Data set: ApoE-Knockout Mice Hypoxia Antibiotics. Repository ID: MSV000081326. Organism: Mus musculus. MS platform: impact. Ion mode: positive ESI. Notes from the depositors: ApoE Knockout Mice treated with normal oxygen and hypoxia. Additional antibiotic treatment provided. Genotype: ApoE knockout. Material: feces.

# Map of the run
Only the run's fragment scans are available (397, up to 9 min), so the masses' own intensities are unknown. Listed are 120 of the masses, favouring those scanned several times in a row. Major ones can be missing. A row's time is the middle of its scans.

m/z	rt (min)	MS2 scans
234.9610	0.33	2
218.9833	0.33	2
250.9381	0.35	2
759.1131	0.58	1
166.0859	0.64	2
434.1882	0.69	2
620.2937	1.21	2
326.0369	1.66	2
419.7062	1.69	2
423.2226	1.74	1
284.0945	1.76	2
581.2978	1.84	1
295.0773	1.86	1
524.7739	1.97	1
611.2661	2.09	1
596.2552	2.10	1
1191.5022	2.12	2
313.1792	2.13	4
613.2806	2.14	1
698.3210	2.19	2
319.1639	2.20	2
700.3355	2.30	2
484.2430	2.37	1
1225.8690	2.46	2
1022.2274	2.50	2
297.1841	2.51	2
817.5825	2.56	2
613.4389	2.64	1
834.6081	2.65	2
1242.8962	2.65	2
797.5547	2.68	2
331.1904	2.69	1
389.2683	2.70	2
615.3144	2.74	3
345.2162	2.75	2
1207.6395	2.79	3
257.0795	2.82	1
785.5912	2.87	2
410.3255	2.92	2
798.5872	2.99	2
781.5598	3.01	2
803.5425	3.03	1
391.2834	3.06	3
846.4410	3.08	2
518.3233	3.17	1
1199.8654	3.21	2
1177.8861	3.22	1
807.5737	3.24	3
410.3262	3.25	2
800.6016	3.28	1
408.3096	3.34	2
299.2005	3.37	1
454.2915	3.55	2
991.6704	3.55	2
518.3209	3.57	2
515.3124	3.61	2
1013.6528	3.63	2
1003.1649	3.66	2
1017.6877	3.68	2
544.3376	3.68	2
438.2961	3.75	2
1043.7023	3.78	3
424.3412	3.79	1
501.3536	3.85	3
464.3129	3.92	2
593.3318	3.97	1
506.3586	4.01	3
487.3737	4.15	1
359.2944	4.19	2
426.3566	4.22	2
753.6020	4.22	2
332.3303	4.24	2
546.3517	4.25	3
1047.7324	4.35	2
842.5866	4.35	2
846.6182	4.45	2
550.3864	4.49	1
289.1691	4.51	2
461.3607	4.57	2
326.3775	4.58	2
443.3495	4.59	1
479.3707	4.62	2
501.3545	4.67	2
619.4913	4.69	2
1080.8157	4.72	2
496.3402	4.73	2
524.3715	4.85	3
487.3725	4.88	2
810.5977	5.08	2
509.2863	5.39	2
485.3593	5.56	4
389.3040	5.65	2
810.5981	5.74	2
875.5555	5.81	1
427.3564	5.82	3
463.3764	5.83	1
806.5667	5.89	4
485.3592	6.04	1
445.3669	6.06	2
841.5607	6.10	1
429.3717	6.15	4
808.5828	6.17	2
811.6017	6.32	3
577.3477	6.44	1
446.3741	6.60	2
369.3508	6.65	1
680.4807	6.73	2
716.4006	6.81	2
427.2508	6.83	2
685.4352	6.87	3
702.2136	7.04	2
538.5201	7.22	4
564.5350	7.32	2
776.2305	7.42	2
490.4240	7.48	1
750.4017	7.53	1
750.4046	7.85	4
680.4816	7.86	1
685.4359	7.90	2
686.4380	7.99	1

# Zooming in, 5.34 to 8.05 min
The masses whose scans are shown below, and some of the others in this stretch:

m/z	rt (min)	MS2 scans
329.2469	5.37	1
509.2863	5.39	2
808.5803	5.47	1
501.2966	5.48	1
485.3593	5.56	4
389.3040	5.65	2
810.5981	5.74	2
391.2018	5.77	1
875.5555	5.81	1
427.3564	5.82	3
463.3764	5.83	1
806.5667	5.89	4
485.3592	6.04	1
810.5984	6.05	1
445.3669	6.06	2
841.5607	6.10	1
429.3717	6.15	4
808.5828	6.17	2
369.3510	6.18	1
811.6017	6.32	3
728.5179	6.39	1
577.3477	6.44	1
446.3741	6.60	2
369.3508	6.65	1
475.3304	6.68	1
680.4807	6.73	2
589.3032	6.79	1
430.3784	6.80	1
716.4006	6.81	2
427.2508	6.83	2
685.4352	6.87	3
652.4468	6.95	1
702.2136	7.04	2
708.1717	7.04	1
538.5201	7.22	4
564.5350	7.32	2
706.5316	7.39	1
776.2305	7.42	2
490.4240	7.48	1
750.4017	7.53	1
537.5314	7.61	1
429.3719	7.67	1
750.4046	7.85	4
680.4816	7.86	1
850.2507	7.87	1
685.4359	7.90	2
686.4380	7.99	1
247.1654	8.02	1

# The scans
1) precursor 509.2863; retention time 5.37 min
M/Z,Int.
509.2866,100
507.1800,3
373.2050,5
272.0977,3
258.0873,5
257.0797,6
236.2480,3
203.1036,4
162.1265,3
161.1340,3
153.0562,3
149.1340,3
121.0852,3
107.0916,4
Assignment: Best ion formula, uncertain: C29H42NaO6+. This scan alone may not settle the call.

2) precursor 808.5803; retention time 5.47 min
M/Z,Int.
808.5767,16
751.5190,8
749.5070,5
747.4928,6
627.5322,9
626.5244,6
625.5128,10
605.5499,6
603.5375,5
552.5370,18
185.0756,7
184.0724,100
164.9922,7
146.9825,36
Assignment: Likely the lipid PC 38:5 (C46H82NO8P, [M+H]+). Confidence 0.76.
Peak formulas, by exact mass:
  146.9825: C4H4O4P+
  184.0724: C5H15NO4P+
  627.5322: C41H71O4+
  749.5070: C43H74O8P+ (loss of C3H9N)

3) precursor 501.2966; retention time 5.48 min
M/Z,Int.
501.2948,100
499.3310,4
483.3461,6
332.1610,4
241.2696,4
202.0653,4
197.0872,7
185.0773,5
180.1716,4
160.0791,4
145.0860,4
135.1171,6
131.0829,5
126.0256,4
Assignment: Best ion formula, uncertain: C31H42NaO4+. Another ion of the same compound would help confirm this.

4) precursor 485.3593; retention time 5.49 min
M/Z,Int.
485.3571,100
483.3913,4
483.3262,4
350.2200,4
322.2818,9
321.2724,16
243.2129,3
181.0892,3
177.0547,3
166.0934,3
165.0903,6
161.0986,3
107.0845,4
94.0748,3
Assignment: Best ion formula, uncertain: C29H50NaO4+. Another ion of the same compound would help confirm this.

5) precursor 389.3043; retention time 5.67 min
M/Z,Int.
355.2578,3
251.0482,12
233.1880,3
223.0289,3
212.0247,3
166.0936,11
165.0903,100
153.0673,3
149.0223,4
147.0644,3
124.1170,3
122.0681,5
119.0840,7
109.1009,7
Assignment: C25H41O3+; most likely C25H40O3 as [M+H]+. No structure assigned. Confidence 0.84. Class: Benzopyrans. This scan alone may not settle the call.
Candidates for C25H40O3 [M+H]+, with the chance of each:
  CC(=O)C(C)CCCC(C)CCCC1(C)CCc2c(C)c(O)c(C)c(C)c2O1 36%
  CCCCCCCCCCC1(C)CCc2c(C)c(OC(C)=O)c(C)c(C)c2O1 4%
  other 60%
Peak formulas, by exact mass:
  109.1009: C8H13+
  119.0840: C9H11+
  149.0223: C8H5O3+
  165.0903: C10H13O2+

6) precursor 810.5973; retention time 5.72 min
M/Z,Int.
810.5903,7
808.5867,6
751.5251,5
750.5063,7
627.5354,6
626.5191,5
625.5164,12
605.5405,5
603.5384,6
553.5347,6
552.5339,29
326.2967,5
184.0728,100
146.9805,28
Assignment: Likely the lipid PC 38:4 (C46H84NO8P, [M+H]+). Confidence 0.84.
Peak formulas, by exact mass:
  184.0728: C5H15NO4P+
  552.5339: C35H70NO3+
  751.5251: C43H76O8P+ (loss of C3H9N)
  810.5903: precursor

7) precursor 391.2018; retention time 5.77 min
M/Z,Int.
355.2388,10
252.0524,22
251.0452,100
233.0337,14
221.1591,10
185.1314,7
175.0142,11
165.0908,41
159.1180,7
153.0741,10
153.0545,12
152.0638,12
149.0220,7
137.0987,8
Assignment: [M+H]+ of C22H31O4P; a weak lead is Isodecyl diphenyl phosphate, CC(C)CCCCCCCOP(=O)(Oc1ccccc1)Oc1ccccc1 or something close to it. Confidence 0.68. Class: Organic phosphoric acids and derivatives.
Candidates for C22H31O4P [M+H]+, with the chance of each:
  Isodecyl diphenyl phosphate, CC(C)CCCCCCCOP(=O)(Oc1ccccc1)Oc1ccccc1 47%
  decyl diphenyl phosphate, CCCCCCCCCCOP(=O)(Oc1ccccc1)Oc1ccccc1 18%
  3,7-dimethyloctyl diphenyl phosphate, CC(C)CCCC(C)CCOP(=O)(Oc1ccccc1)Oc1ccccc1 5%
  other 30%
Peak formulas, by exact mass:
  175.0142: C6H8O4P+
  185.1314: C14H17+
  251.0452: C12H12O4P+
  252.0524: C12H13O4P+•

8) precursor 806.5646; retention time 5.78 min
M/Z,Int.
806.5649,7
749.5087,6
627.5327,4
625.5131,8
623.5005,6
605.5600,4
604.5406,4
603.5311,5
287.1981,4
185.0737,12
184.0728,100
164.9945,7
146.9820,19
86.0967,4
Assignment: C46H81NO8P+; most likely C46H80NO8P as [M+H]+. No structure assigned. This scan alone may not settle the call. Confidence 0.83.
Peak formulas, by exact mass:
  86.0967: C5H12N+
  164.9945: C4H6O5P+
  184.0728: C5H15NO4P+
  287.1981: C19H27O2+
  603.5311: C39H71O4+
  627.5327: C41H71O4+
  749.5087: C43H74O8P+ (loss of C3H7N)
  806.5649: precursor

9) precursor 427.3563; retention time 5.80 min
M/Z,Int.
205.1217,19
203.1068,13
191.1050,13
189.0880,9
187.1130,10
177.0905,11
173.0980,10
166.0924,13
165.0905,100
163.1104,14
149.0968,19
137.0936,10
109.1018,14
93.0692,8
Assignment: C29H47O2+; most likely C29H46O2 as [M+H]+. No structure assigned. Confidence 0.76.
Peak formulas, by exact mass:
  93.0692: C7H9+
  163.1104: C11H15O+
  165.0905: C10H13O2+
  177.0905: C11H13O2+
  191.1050: C12H15O2+
  205.1217: C13H17O2+

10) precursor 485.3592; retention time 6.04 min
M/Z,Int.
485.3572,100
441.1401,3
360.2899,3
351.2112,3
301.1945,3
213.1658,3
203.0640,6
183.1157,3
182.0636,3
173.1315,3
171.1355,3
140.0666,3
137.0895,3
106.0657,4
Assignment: The ion is C29H50NaO4+. Another ion of the same compound would help confirm this.

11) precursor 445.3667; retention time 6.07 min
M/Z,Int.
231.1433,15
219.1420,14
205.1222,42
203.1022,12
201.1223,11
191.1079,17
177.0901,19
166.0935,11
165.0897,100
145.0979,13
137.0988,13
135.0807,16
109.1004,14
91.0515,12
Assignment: Best ion formula, uncertain: C29H49O3+. Confidence 0.86. Class: Prenol lipids.
Peak formulas, by exact mass:
  109.1004: C8H13+
  135.0807: C9H11O+
  165.0897: C10H13O2+
  177.0901: C11H13O2+
  205.1222: C13H17O2+

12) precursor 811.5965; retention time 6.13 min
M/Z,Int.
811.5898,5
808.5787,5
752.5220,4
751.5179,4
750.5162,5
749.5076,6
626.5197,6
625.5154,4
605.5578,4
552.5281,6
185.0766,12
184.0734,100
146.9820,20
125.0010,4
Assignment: Best ion formula, uncertain: C44H86NNaO8P+. Confidence 0.69. Class: Glycerophospholipids. The selected precursor is its M+1 isotope peak.

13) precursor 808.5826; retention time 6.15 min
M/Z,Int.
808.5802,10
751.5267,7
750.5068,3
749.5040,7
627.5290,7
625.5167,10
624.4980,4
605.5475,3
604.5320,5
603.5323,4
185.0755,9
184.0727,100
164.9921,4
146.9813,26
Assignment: The ion is C44H84NNaO8P+. Confidence 0.90. Class: Glycerophospholipids. This scan alone may not settle the call.
Peak formulas, by exact mass:
  146.9813: C2H5NaO4P+
  749.5040: C41H75NaO8P+ (loss of C3H9N)
  808.5802: precursor

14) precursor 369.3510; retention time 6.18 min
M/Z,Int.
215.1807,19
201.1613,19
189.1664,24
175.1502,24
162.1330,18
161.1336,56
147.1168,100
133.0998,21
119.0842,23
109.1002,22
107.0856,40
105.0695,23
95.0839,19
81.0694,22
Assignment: C27H45+; most likely C27H48O2 as [M+H-2H2O]+. No structure assigned. Confidence 0.81. Class: Steroids and steroid derivatives.
Candidates for C27H48O2 [M+H-2H2O]+, with the chance of each:
  5-beta-cholestan-3-beta,6-beta-diol, CC(C)CCCC(C)C1CCC2C3CC(O)C4CC(O)CCC4(C)C3CCC12C 13%
  CC(C)CCCC(C)C1CCC2C3CCC4CC(O)CC(O)C4(C)C3CCC12C 6%
  5beta-cholestane-3alpha,7alpha-diol, CC(C)CCCC(C)C1CCC2C3C(O)CC4CC(O)CCC4(C)C3CCC12C 5%
  5alpha-Hydroxycholesterol, CC(C)CCCC(C)C1CCC2C3CCC4(O)CC(O)CCC4(C)C3CCC12C 5%
  other 71%
Peak formulas, by exact mass:
  81.0694: C6H9+
  105.0695: C8H9+
  107.0856: C8H11+
  109.1002: C8H13+
  119.0842: C9H11+
  133.0998: C10H13+
  147.1168: C11H15+

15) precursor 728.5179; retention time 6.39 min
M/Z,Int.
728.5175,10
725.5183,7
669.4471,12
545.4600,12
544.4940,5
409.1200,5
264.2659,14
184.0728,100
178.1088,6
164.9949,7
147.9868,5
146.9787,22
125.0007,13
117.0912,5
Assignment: A weak lead: PC 32:3, C40H74NO8P, [M+H]+. Confidence 0.66.
Peak formulas, by exact mass:
  117.0912: C6H13O2+
  184.0728: C5H15NO4P+
  264.2659: C18H34N+
  669.4471: C37H66O8P+ (loss of C3H9N)
  728.5175: precursor

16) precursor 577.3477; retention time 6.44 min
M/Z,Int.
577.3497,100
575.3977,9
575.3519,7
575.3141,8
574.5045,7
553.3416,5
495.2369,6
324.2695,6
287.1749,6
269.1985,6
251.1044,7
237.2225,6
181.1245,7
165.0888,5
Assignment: Best ion formula, uncertain: C34H50NaO6+. Another ion of the same compound would help confirm this.

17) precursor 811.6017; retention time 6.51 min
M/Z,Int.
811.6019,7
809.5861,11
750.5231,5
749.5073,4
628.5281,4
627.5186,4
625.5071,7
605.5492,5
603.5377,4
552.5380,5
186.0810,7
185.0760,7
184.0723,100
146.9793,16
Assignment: Likely the lipid PC 38:4 (C46H84NO8P, [M+H]+). The selected precursor is its M+1 isotope peak. Confidence 0.77.

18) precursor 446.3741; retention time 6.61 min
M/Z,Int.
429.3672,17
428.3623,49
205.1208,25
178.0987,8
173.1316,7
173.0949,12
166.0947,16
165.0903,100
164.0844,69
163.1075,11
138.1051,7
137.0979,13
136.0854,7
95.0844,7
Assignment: Precursor loses H2O to 428.3623. Small ions: 173.1316 C13H17+, 136.0854 C7H10N3+, 95.0844 C7H11+. Formula: undetermined. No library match.

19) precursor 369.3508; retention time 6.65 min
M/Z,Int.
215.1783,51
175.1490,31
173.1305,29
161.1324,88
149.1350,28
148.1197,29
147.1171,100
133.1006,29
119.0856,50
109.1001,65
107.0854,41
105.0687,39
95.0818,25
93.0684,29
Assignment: C27H45+; most likely C27H48O2 as [M+H-2H2O]+. No structure assigned. Confidence 0.82. Class: Steroids and steroid derivatives.
Candidates for C27H48O2 [M+H-2H2O]+, with the chance of each:
  5-beta-cholestan-3-beta,6-beta-diol, CC(C)CCCC(C)C1CCC2C3CC(O)C4CC(O)CCC4(C)C3CCC12C 13%
  CC(C)CCCC(C)C1CCC2C3CCC4CC(O)CC(O)C4(C)C3CCC12C 6%
  5beta-cholestane-3alpha,7alpha-diol, CC(C)CCCC(C)C1CCC2C3C(O)CC4CC(O)CCC4(C)C3CCC12C 5%
  5alpha-Hydroxycholesterol, CC(C)CCCC(C)C1CCC2C3CCC4(O)CC(O)CCC4(C)C3CCC12C 5%
  other 71%
Peak formulas, by exact mass:
  105.0687: C8H9+
  107.0854: C8H11+
  109.1001: C8H13+
  119.0856: C9H11+
  133.1006: C10H13+
  147.1171: C11H15+
  161.1324: C12H17+
  215.1783: C16H23+

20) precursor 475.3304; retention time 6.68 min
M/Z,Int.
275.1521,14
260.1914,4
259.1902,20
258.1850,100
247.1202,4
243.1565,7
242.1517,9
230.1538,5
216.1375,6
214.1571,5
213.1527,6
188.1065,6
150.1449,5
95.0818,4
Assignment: Best ion formula, uncertain: C31H43N2O2+. Confidence 0.75.
Candidates for C31H42N2O2 [M+H]+, with the chance of each:
  CC(CC1CC(c2ccccc2)C(C(=O)C(C)(C)C)CN1)C(=O)C1CNCCC1c1ccccc1 8%
  CCCC1CN(CC(=O)c2cc(C(C)(C)C)c(O)c(C(C)(C)C)c2)C(=N)C1=Cc1ccc(C)cc1 6%
  other 86%
Peak formulas, by exact mass:
  188.1065: C12H14NO+
  214.1571: C15H20N+
  216.1375: C14H18NO+
  230.1538: C15H20NO+
  242.1517: C16H20NO+
  258.1850: C17H24NO+
  275.1521: C19H19N2+

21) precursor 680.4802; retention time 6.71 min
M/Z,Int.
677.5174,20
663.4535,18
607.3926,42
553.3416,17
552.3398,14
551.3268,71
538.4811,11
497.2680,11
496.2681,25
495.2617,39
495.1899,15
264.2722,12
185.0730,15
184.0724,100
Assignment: Best ion formula, uncertain: C42H67NO4P+. This scan alone may not settle the call. Confidence 0.84.
Peak formulas, by exact mass:
  184.0724: C5H15NO4P+
  495.2617: C30H40O4P+
  551.3268: C34H48O4P+
  553.3416: C34H50O4P+
  663.4535: C42H64O4P+ (loss of NH3)

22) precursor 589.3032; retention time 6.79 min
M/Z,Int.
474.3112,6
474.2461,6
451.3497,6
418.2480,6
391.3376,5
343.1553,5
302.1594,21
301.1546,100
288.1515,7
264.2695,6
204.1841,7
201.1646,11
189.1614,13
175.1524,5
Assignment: C33H41N4O6+; most likely C33H40N4O6 as [M+H]+. No structure assigned. Confidence 0.70. Class: Tetrapyrroles and derivatives. This scan alone may not settle the call.
Candidates for C33H40N4O6 [M+H]+, with the chance of each:
  CCC1=C(C)C(=Cc2[nH]c(Cc3[nH]c(C=C4NC(=O)C(C)=C4CC)c(C)c3CCC(=O)O)c(CCC(=O)O)c2C)NC1=O 25%
  CCC1=C(C)C(Cc2[nH]c(Cc3[nH]c(CC4=NC(=O)C(C)=C4CC)c(C)c3CCC(=O)O)c(CCC(=O)O)c2C)=NC1=O 4%
  other 71%
Peak formulas, by exact mass:
  301.1546: C17H21N2O3+
  418.2480: C26H32N3O2+
  474.3112: C30H40N3O2+

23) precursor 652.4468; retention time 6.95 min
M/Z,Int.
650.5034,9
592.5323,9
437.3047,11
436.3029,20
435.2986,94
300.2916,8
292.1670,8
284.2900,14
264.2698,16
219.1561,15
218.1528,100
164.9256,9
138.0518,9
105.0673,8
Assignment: Best ion formula, uncertain: C42H58N3O3+. Confidence 0.52.
Peak formulas, by exact mass:
  218.1528: C14H20NO+
  292.1670: C20H22NO+
  435.2986: C28H39N2O2+

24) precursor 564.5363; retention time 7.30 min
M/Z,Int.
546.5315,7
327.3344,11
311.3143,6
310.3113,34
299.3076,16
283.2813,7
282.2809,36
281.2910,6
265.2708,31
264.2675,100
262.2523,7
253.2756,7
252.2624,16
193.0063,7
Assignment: The ion is C36H70NO3+. This scan alone may not settle the call.

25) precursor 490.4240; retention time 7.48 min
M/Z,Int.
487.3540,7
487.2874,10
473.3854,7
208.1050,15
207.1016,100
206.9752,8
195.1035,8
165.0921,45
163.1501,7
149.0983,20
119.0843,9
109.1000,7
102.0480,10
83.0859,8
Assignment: [M+NH4]+ of C31H52O3; a weak lead is alpha-TOCHOPHERYL ACETATE, CC(=O)Oc1c(C)c(C)c2c(c1C)CCC(C)(CCCC(C)CCCC(C)CCCC(C)C)O2 or something close to it. Confidence 0.54. Class: Prenol lipids. This scan alone may not settle the call.
Peak formulas, by exact mass:
  83.0859: C6H11+
  109.1000: C8H13+
  119.0843: C9H11+
  207.1016: C12H15O3+

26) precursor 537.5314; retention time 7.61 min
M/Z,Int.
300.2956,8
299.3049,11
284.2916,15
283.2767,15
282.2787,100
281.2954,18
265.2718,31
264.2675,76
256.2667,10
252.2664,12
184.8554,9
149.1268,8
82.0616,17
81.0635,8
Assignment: C34H69N2O2+; most likely C34H68N2O2 as [M+H]+. No structure assigned. This scan alone may not settle the call. Confidence 0.71.
Candidates for C34H68N2O2 [M+H]+, with the chance of each:
  N-[2-(hexadecanoylamino)ethyl]hexadecanamide, CCCCCCCCCCCCCCCC(=O)NCCNC(=O)CCCCCCCCCCCCCCC 15%
  2-hexyl-N-[2-(2-hexyldecanoylamino)ethyl]decanamide, CCCCCCCCC(CCCCCC)C(=O)NCCNC(=O)C(CCCCCC)CCCCCCCC 3%
  other 82%
Peak formulas, by exact mass:
  149.1268: C6H17N2O2+
  252.2664: C17H34N+
  264.2675: C18H34N+
  282.2787: C18H36NO+
  299.3049: C18H39N2O+

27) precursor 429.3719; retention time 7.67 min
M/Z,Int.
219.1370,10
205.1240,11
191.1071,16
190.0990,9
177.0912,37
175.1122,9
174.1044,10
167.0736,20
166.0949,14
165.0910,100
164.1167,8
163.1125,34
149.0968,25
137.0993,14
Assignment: The ion is C29H49O2+. This scan alone may not settle the call.

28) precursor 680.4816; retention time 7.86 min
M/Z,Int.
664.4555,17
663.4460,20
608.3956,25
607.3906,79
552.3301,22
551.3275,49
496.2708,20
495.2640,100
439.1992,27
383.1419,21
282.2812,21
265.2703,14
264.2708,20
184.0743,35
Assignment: Best ion formula, uncertain: C42H67NO4P+. This scan alone may not settle the call. Confidence 0.82.
Peak formulas, by exact mass:
  439.1992: C26H32O4P+
  495.2640: C30H40O4P+
  496.2708: C30H41O4P+•
  551.3275: C34H48O4P+
  607.3906: C38H56O4P+ (loss of C4H11N)
  664.4555: C42H65O4P+•

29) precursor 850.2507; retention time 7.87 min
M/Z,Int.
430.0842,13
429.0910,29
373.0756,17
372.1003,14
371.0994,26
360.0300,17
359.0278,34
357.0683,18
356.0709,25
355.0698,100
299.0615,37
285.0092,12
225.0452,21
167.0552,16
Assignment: Reads as siloxane background ion. Confidence 0.95.

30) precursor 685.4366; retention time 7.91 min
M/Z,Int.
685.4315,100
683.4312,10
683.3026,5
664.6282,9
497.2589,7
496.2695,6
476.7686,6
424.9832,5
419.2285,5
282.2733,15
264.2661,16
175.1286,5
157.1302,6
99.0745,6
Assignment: Best ion formula, uncertain: C42H63NaO4P+. Another ion of the same compound would help confirm this.

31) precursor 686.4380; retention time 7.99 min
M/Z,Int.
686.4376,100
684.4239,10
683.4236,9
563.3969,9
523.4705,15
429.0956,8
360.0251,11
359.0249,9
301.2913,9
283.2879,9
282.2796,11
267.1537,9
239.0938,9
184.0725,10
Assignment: A weak lead: PS 30:2, C36H66NO10P, [M+H-H2O]+.

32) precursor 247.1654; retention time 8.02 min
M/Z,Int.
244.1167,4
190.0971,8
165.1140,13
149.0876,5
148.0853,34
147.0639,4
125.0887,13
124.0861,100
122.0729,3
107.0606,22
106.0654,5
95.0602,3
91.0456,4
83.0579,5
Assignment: Best ion formula, uncertain: C12H19N6+. The call may need more than this one scan. Confidence 0.58.
Peak formulas, by exact mass:
  106.0654: C7H8N+
  107.0606: C6H7N2+
  124.0861: C6H10N3+
  148.0853: C8H10N3+ (loss of C4H9N3)

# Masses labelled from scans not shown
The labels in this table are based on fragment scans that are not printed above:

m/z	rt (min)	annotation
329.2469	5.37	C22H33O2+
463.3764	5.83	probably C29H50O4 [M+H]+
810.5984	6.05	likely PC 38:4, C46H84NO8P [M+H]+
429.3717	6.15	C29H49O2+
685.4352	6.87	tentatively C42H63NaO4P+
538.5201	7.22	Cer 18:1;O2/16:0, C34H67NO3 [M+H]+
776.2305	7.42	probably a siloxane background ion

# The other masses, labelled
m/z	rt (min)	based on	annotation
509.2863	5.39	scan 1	tentatively C29H42NaO6+
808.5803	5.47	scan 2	likely PC 38:5, C46H82NO8P [M+H]+
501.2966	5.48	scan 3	tentatively C31H42NaO4+
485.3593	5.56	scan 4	tentatively C29H50NaO4+
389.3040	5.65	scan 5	probably C25H40O3 [M+H]+
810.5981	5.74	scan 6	likely PC 38:4, C46H84NO8P [M+H]+
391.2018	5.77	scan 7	tentatively Isodecyl diphenyl phosphate or an isomer, C22H31O4P [M+H]+, usually a lab contaminant
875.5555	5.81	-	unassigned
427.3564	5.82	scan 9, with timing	probably [M+H-2H2O]+ of the molecule that gives 463.3764 (C29H50O4)
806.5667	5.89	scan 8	probably C46H80NO8P [M+H]+
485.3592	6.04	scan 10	probably C29H50NaO4+
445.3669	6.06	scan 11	tentatively C29H49O3+
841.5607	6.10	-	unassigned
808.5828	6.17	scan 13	probably C44H84NNaO8P+
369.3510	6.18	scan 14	probably C27H48O2 [M+H-2H2O]+
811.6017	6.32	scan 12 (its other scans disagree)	perhaps an isotope peak of C44H86NNaO8P+
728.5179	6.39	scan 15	tentatively PC 32:3, C40H74NO8P [M+H]+
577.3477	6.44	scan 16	tentatively C34H50NaO6+
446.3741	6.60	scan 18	unassigned
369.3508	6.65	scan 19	probably C27H48O2 [M+H-2H2O]+
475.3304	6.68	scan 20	tentatively C31H43N2O2+
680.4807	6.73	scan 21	tentatively C42H67NO4P+
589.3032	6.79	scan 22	probably C33H40N4O6 [M+H]+
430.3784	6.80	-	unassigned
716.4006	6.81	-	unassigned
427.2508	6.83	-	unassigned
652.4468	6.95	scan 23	tentatively C42H58N3O3+
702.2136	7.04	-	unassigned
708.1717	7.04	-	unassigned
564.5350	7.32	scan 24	probably C36H70NO3+
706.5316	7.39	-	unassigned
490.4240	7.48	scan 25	tentatively alpha-TOCHOPHERYL ACETATE or an isomer, C31H52O3 [M+NH4]+
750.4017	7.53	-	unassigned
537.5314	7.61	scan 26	probably C34H68N2O2 [M+H]+
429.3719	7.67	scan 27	probably C29H49O2+
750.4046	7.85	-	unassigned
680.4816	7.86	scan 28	tentatively C42H67NO4P+
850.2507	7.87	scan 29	probably a siloxane background ion
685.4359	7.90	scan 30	tentatively C42H63NaO4P+
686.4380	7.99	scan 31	tentatively PS 30:2, C36H66NO10P [M+H-H2O]+
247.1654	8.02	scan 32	tentatively C12H19N6+

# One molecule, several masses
- At 5.83 min, 2 masses probably come from one molecule, C29H50O4: 463.3764 [M+H]+ and 427.3564 [M+H-2H2O]+.